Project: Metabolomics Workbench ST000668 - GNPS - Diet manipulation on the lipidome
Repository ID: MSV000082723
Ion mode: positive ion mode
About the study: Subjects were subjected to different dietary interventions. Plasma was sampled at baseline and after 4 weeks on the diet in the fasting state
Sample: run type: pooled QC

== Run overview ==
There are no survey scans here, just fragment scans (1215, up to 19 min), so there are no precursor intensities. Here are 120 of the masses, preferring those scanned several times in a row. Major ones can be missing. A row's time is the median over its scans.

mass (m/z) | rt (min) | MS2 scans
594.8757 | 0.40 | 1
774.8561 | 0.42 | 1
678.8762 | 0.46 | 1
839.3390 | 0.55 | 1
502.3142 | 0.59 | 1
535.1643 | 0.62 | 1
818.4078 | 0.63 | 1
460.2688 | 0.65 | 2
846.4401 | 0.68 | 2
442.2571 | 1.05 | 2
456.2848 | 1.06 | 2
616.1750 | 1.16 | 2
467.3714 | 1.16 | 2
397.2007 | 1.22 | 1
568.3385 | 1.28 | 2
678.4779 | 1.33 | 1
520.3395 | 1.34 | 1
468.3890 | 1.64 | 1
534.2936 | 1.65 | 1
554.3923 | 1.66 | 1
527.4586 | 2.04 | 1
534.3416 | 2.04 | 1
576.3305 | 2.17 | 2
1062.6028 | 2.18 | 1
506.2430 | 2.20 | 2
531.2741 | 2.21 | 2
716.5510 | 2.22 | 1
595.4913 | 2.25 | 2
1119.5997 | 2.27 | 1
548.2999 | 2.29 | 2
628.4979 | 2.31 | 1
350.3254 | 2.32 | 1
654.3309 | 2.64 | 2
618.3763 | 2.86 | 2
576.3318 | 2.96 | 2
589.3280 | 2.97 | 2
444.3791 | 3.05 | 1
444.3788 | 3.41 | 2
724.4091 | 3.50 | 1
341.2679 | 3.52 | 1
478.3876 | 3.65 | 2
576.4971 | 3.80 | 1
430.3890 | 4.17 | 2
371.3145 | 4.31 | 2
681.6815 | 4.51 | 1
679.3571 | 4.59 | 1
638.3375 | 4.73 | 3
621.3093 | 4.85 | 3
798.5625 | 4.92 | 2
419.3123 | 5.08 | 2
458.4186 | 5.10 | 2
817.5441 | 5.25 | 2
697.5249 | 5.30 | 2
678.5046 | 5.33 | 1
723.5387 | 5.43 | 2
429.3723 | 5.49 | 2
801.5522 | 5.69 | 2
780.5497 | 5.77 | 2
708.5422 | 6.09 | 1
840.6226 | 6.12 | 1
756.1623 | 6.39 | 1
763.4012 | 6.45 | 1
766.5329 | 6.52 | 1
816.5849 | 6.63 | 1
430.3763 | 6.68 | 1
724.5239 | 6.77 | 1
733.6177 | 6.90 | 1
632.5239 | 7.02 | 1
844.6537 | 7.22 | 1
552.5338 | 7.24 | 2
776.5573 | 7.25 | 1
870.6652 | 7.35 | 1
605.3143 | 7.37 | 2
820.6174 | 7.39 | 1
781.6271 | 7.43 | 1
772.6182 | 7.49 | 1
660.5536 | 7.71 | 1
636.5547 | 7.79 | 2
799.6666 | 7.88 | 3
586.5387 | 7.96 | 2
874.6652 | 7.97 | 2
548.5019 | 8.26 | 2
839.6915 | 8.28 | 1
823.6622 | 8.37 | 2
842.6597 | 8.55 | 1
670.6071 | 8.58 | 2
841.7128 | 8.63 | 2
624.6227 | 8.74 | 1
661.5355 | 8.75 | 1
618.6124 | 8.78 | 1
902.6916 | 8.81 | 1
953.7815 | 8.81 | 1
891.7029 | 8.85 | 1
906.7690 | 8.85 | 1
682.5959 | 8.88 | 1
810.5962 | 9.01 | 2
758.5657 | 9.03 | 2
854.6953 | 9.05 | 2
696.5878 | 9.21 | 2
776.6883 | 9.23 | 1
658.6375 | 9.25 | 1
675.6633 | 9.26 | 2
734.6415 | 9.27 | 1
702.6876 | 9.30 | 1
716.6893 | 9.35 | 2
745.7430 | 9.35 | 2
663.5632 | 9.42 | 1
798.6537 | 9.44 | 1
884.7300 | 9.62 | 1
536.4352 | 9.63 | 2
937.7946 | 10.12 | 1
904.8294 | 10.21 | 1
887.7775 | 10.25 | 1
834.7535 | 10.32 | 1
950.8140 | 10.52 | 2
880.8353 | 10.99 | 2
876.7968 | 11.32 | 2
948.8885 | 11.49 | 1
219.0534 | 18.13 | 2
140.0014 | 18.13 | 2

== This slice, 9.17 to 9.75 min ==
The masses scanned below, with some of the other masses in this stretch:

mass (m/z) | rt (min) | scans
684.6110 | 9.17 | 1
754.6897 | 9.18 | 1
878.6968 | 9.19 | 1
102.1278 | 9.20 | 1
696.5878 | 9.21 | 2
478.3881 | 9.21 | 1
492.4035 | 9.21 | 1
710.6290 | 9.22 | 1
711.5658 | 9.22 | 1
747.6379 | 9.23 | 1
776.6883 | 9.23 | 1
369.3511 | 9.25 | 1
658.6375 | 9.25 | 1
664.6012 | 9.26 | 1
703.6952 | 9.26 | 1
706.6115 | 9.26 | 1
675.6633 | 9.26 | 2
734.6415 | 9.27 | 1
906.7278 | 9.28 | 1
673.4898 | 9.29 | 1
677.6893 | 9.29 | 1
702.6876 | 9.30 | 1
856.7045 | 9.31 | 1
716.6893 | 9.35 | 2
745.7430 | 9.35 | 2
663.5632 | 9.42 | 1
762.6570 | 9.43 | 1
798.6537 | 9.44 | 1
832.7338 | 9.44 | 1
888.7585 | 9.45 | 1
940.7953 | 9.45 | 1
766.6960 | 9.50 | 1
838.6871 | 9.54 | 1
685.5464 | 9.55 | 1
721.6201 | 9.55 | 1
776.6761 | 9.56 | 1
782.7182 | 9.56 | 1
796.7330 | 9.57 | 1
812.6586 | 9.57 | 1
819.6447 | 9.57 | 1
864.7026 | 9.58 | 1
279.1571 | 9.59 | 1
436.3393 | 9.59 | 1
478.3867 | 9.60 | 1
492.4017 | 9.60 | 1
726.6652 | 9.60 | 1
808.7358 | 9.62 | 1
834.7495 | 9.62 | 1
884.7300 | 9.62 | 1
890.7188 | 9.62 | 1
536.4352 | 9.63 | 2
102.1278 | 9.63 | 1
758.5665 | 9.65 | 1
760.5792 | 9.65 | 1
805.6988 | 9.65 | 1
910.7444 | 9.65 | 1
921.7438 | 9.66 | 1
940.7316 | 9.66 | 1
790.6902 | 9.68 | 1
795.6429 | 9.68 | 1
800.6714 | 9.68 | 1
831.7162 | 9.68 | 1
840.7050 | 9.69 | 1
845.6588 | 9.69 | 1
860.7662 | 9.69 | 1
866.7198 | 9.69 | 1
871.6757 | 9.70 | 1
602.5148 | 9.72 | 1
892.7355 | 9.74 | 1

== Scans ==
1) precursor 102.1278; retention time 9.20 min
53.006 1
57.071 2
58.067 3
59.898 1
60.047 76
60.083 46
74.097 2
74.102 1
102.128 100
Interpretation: Ion formula probably C6H16N+. Some main peaks are unassigned, so the spectrum may be mixed.

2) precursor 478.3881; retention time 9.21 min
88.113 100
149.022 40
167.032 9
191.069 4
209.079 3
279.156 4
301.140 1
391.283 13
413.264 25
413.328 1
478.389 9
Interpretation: Ion formula probably C29H52NO4+. A better scan would help confirm this. (p = 0.77).
Assigned peaks:
  478.389 = precursor
  391.283 = C24H39O4+ loss of C5H13N
  191.069 = C11H11O3+
  167.032 = C8H7O4+
  149.022 = C8H5O3+
  88.113 = C5H14N+

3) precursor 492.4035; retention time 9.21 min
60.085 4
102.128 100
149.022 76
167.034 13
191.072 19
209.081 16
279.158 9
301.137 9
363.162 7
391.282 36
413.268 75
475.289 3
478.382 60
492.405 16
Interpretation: Ion formula probably C30H54NO4+. A better scan would help confirm this. (p = 0.85).
Assigned peaks:
  492.405 = precursor
  391.282 = C24H39O4+
  279.158 = C16H23O4+
  209.081 = C11H13O4+
  191.072 = C11H11O3+
  167.034 = C8H7O4+
  149.022 = C8H5O3+
  102.128 = C6H16N+

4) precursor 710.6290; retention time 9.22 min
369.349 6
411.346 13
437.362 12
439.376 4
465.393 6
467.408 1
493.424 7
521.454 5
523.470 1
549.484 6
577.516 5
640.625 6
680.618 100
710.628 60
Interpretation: Ion formula C43H84NO6+; adduct and structure open. (p = 0.98). Class: Glycerolipids.
Assigned peaks:
  710.628 = precursor
  680.618 = C42H82NO5+ loss of CH2O
  640.625 = C40H82NO4+ loss of C3H2O2
  577.516 = C37H69O4+
  549.484 = C35H65O4+
  521.454 = C33H61O4+
  493.424 = C31H57O4+
  465.393 = C29H53O4+
  437.362 = C27H49O4+
  411.346 = C25H47O4+
  369.349 = C27H45+

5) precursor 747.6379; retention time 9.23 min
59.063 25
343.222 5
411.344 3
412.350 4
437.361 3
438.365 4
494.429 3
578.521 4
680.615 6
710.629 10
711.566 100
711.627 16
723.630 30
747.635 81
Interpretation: Ion formula C49H83N2O3+; adduct and structure open. Another ion of the same compound would help confirm this. Some main peaks are unassigned, so the spectrum may be mixed.

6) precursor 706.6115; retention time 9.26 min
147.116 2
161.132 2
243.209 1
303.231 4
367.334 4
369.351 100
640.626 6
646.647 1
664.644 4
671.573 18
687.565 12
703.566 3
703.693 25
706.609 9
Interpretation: Lipid CE 20:4;O (C47H76O3, [M+NH4]+); chains and positions are not fixed. (p = 0.95).
Assigned peaks:
  706.609 = precursor
  671.573 = C47H75O2+ loss of H2O + NH3
  369.351 = C27H45+
  367.334 = C27H43+
  303.231 = C20H31O2+

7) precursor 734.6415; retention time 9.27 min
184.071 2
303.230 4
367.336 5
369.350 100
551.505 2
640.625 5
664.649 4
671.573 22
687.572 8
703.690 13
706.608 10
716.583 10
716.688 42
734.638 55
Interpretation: Likely formula C49H80O3 ([M+NH4]+, ion C49H84NO3+). (p = 0.92).
Candidates for C49H80O3 [M+NH4]+, with the chance of each:
  CCCCCc1oc(C=CCCCCCCCCC(=O)OC2CCC3(C)C(=CCC4C3CCC3(C)C(C(C)CCCC(C)C)CCC43)C2)c(C)c1C (44%)
  other (56%)
Assigned peaks:
  734.638 = precursor
  706.608 = C47H80NO3+ loss of C2H4
  671.573 = C47H75O2+
  369.350 = C27H45+
  367.336 = C27H43+
  303.230 = C20H31O2+

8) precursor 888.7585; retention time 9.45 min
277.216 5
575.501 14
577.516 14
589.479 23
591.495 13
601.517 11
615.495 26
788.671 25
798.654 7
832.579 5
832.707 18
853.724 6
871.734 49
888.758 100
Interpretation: Ion formula C55H102NO7+; adduct and structure open. (p = 1.00). Class: Glycerolipids.
Assigned peaks:
  888.758 = precursor
  871.734 = C55H99O7+ loss of NH3
  853.724 = C55H97O6+ loss of H2O + NH3
  832.707 = C51H94NO7+ loss of C4H8
  788.671 = C49H90NO6+
  615.495 = C39H67O5+
  601.517 = C39H69O4+
  591.495 = C37H67O5+
  589.479 = C37H65O5+
  577.516 = C37H69O4+
  575.501 = C37H67O4+
  277.216 = C18H29O2+

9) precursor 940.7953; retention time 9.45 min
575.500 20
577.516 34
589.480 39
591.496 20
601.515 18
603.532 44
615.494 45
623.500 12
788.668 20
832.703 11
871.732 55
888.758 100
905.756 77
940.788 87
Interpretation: Ion formula probably C59H106NO7+.
Assigned peaks:
  940.788 = precursor
  905.756 = C59H101O6+ loss of H2O + NH3
  871.732 = C55H99O7+ loss of C4H7N
  832.703 = C51H94NO7+
  623.500 = C41H67O4+
  615.494 = C39H67O5+
  603.532 = C39H71O4+
  601.515 = C39H69O4+
  591.496 = C37H67O5+
  589.480 = C37H65O5+
  577.516 = C37H69O4+
  575.500 = C37H67O4+

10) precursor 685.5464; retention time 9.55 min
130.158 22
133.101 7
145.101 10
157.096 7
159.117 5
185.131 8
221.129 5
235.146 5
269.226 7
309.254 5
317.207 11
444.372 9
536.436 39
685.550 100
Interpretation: Likely formula C45H74O3 ([M+Na]+, ion C45H74NaO3+). A better scan would help confirm this. (p = 0.73).
Assigned peaks:
  685.550 = precursor
  317.207 = C18H30NaO3+
  159.117 = C12H15+
  145.101 = C11H13+
  133.101 = C10H13+

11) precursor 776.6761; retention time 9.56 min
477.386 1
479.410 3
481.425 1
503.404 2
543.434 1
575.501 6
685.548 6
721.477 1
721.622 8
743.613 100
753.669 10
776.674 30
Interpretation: Ion formula probably C48H90NO6+. Some main peaks are unassigned, so the spectrum may be mixed.

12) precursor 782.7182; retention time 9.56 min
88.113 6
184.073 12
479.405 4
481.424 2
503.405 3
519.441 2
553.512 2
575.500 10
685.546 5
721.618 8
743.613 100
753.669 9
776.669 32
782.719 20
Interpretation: Ion formula probably C48H96NO6+. Some main peaks are unassigned, so the spectrum may be mixed.

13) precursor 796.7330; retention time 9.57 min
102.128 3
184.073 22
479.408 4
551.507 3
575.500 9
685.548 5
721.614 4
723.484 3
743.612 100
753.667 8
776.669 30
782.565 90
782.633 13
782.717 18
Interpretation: Ion formula probably C49H98NO6+. A better scan would help confirm this. Some main peaks are unassigned, so the spectrum may be mixed.

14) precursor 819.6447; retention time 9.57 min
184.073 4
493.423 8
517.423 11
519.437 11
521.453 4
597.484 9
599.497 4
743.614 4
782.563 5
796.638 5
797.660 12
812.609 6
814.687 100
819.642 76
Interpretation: Ion formula C51H88NaO6+; adduct and structure open. Another ion of the same compound would help confirm this. Some main peaks are unassigned, so the spectrum may be mixed.

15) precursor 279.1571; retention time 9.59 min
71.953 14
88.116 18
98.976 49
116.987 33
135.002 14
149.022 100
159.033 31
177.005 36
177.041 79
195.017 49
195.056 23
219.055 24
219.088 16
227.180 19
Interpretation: Likely formula C16H22O4 ([M+H]+, ion C16H23O4+). Some main peaks are unassigned, so the spectrum may be mixed.

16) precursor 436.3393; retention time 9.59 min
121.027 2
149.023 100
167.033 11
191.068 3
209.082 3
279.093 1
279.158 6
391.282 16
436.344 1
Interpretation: Ion formula probably C26H46NO4+. A better scan would help confirm this. (p = 0.78).
Candidates for C26H42O4 [M+NH4]+, with the chance of each:
  Dinonyl phthalate, CCCCCCCCCOC(=O)c1ccccc1C(=O)OCCCCCCCCC (8%)
  Octyl decyl phthalate, CCCCCCCCCCOC(=O)c1ccccc1C(=O)OCCCCCCCC (4%)
  1-O-heptyl 2-O-undecyl benzene-1,2-dicarboxylate, CCCCCCCCCCCOC(=O)c1ccccc1C(=O)OCCCCCCC (3%)
  other (85%)
Assigned peaks:
  436.344 = precursor
  391.282 = C24H39O4+ loss of C2H7N
  279.158 = C16H23O4+
  167.033 = C8H7O4+
  149.023 = C8H5O3+

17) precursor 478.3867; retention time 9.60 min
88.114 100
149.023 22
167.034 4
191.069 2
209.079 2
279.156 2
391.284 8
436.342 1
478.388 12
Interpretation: Ion formula probably C29H52NO4+. Some main peaks are unassigned, so the spectrum may be mixed.

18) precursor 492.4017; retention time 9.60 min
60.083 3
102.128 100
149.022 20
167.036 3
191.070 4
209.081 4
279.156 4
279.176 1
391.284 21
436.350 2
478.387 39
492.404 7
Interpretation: Ion formula C30H54NO4+; adduct and structure open. (p = 0.93).
Assigned peaks:
  492.404 = precursor
  478.387 = C29H52NO4+ loss of CH2
  391.284 = C24H39O4+
  209.081 = C11H13O4+
  149.022 = C8H5O3+
  102.128 = C6H16N+

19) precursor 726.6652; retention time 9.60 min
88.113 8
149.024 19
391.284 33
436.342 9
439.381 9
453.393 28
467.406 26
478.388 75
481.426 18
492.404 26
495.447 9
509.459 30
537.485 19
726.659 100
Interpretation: Ion formula probably C44H88NO6+. A better scan would help confirm this. (p = 0.69).
Assigned peaks:
  726.659 = precursor
  537.485 = C34H65O4+
  509.459 = C32H61O4+
  481.426 = C30H57O4+
  467.406 = C29H55O4+
  453.393 = C28H53O4+
  439.381 = C27H51O4+
  391.284 = C24H39O4+
  149.024 = C8H5O3+

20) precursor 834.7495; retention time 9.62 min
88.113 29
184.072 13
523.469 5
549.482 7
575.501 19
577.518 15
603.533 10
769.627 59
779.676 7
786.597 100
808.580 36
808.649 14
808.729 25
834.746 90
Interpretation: Ion formula probably C52H100NO6+. Some main peaks are unassigned, so the spectrum may be mixed.

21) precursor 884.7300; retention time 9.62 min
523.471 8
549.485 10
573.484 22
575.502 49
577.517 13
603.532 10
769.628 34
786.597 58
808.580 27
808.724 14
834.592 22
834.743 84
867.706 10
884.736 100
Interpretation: Ion formula probably C55H98NO7+. Another ion of the same compound would help confirm this.

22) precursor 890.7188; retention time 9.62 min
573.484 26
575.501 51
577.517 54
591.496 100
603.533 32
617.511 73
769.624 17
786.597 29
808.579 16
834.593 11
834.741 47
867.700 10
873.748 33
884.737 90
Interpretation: Ion formula probably C57H96NO6+.
Assigned peaks:
  617.511 = C39H69O5+
  603.533 = C39H71O4+
  591.496 = C37H67O5+
  577.517 = C37H69O4+
  575.501 = C37H67O4+
  573.484 = C37H65O4+

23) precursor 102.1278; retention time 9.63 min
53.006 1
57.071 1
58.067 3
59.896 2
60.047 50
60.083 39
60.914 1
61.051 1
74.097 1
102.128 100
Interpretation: Ion formula probably C6H16N+.

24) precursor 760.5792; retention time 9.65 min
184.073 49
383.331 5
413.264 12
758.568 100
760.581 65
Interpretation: Ion formula C42H83NO8P+; adduct and structure open.

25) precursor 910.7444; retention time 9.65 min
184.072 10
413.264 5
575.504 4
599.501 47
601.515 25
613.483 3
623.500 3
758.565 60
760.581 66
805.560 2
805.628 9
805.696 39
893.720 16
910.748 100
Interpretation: Ion formula probably C57H100NO7+. A better scan would help confirm this. (p = 0.85).
Assigned peaks:
  910.748 = precursor
  893.720 = C57H97O7+ loss of NH3
  805.696 = C50H93O7+
  623.500 = C41H67O4+
  613.483 = C39H65O5+
  601.515 = C39H69O4+
  599.501 = C39H67O4+
  575.504 = C37H67O4+

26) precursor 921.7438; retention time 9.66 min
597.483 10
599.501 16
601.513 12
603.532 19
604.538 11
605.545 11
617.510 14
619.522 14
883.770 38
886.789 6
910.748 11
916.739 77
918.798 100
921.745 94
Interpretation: Ion formula probably C57H102NaO7+. Another ion of the same compound would help confirm this.

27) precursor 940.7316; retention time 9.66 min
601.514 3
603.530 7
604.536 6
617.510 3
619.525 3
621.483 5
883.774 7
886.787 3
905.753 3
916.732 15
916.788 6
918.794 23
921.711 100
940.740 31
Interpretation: Ion formula probably C59H99NNaO6+. Another ion of the same compound would help confirm this. (p = 0.56).
Assigned peaks:
  940.740 = precursor
  604.536 = C38H70NO4+

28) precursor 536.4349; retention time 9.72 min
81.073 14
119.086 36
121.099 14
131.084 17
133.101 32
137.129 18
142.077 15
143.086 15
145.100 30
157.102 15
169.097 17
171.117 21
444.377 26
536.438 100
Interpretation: By mass alone: 157.102 C12H13+, 143.086 C11H11+, 119.086 C9H11+. No confident formula. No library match.

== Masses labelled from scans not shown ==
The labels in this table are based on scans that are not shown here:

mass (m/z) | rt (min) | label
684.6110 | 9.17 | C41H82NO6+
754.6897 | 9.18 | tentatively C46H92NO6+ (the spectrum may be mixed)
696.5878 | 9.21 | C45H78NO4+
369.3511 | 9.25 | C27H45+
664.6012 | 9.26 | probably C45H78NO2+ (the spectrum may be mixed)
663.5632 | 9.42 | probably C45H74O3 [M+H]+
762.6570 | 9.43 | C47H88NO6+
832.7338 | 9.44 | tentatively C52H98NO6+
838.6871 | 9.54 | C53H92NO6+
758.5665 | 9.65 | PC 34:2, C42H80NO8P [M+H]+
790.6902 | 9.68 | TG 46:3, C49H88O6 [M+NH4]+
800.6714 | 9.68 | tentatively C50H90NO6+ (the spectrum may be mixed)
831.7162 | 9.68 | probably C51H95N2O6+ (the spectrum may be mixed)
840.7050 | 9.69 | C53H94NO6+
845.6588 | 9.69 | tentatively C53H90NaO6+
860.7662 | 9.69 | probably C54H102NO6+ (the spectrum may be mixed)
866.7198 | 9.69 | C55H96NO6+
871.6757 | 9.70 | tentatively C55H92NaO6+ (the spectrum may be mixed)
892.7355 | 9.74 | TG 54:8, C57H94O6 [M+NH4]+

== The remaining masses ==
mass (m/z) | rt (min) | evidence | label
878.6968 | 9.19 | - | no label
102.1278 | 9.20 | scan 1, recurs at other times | tentatively C6H16N+ (the spectrum may be mixed) (perhaps background, or a peak's tail)
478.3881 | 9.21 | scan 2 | tentatively C29H52NO4+
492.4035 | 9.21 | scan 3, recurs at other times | tentatively C30H54NO4+ (perhaps background, or a peak's tail)
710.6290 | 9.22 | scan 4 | C43H84NO6+
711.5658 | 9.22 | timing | probably [M+Na]+ of the molecule that gives 706.6115 (CE 20:4;O)
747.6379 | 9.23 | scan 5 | probably C49H83N2O3+ (the spectrum may be mixed)
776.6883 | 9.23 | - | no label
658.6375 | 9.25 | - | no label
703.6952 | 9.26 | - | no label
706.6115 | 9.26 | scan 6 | CE 20:4;O, C47H76O3 [M+NH4]+
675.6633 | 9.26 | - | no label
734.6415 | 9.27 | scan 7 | probably C49H80O3 [M+NH4]+
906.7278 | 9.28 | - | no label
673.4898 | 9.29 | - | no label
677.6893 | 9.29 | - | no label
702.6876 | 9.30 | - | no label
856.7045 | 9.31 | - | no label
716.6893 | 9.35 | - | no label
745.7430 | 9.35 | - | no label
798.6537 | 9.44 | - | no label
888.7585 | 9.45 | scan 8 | C55H102NO7+
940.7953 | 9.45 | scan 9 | tentatively C59H106NO7+
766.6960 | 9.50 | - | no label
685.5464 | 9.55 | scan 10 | probably C45H74O3 [M+Na]+
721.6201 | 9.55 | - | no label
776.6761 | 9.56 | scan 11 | tentatively C48H90NO6+ (the spectrum may be mixed)
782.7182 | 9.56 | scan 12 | tentatively C48H96NO6+ (the spectrum may be mixed)
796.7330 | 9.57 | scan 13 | tentatively C49H98NO6+ (the spectrum may be mixed)
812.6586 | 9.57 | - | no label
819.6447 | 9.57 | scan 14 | probably C51H88NaO6+ (the spectrum may be mixed)
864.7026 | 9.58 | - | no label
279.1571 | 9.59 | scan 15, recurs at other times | probably C16H22O4 [M+H]+ (the spectrum may be mixed) (perhaps background, or a peak's tail)
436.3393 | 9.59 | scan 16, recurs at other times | tentatively C26H46NO4+ (perhaps background, or a peak's tail)
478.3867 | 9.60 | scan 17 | tentatively C29H52NO4+ (the spectrum may be mixed)
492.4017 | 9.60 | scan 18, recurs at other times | C30H54NO4+ (perhaps background, or a peak's tail)
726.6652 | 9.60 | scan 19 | tentatively C44H88NO6+
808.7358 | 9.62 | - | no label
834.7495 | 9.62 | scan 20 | tentatively C52H100NO6+ (the spectrum may be mixed)
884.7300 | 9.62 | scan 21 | tentatively C55H98NO7+
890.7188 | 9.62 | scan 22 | tentatively C57H96NO6+
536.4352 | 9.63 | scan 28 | no label
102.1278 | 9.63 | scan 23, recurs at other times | tentatively C6H16N+ (perhaps background, or a peak's tail)
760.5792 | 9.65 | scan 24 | probably C42H83NO8P+
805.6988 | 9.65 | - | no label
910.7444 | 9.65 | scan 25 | tentatively C57H100NO7+
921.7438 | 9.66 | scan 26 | tentatively C57H102NaO7+
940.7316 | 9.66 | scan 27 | tentatively C59H99NNaO6+
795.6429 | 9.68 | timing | probably [M+Na]+ of the molecule that gives 790.6902 (TG 46:3)
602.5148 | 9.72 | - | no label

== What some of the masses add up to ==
- At 9.26 min, 2 masses probably come from one molecule, CE 20:4;O (C47H76O3): 706.6115 [M+NH4]+ and 711.5658 [M+Na]+.
- At 9.68 min, 2 masses probably come from one molecule, TG 46:3 (C49H88O6): 790.6902 [M+NH4]+ and 795.6429 [M+Na]+.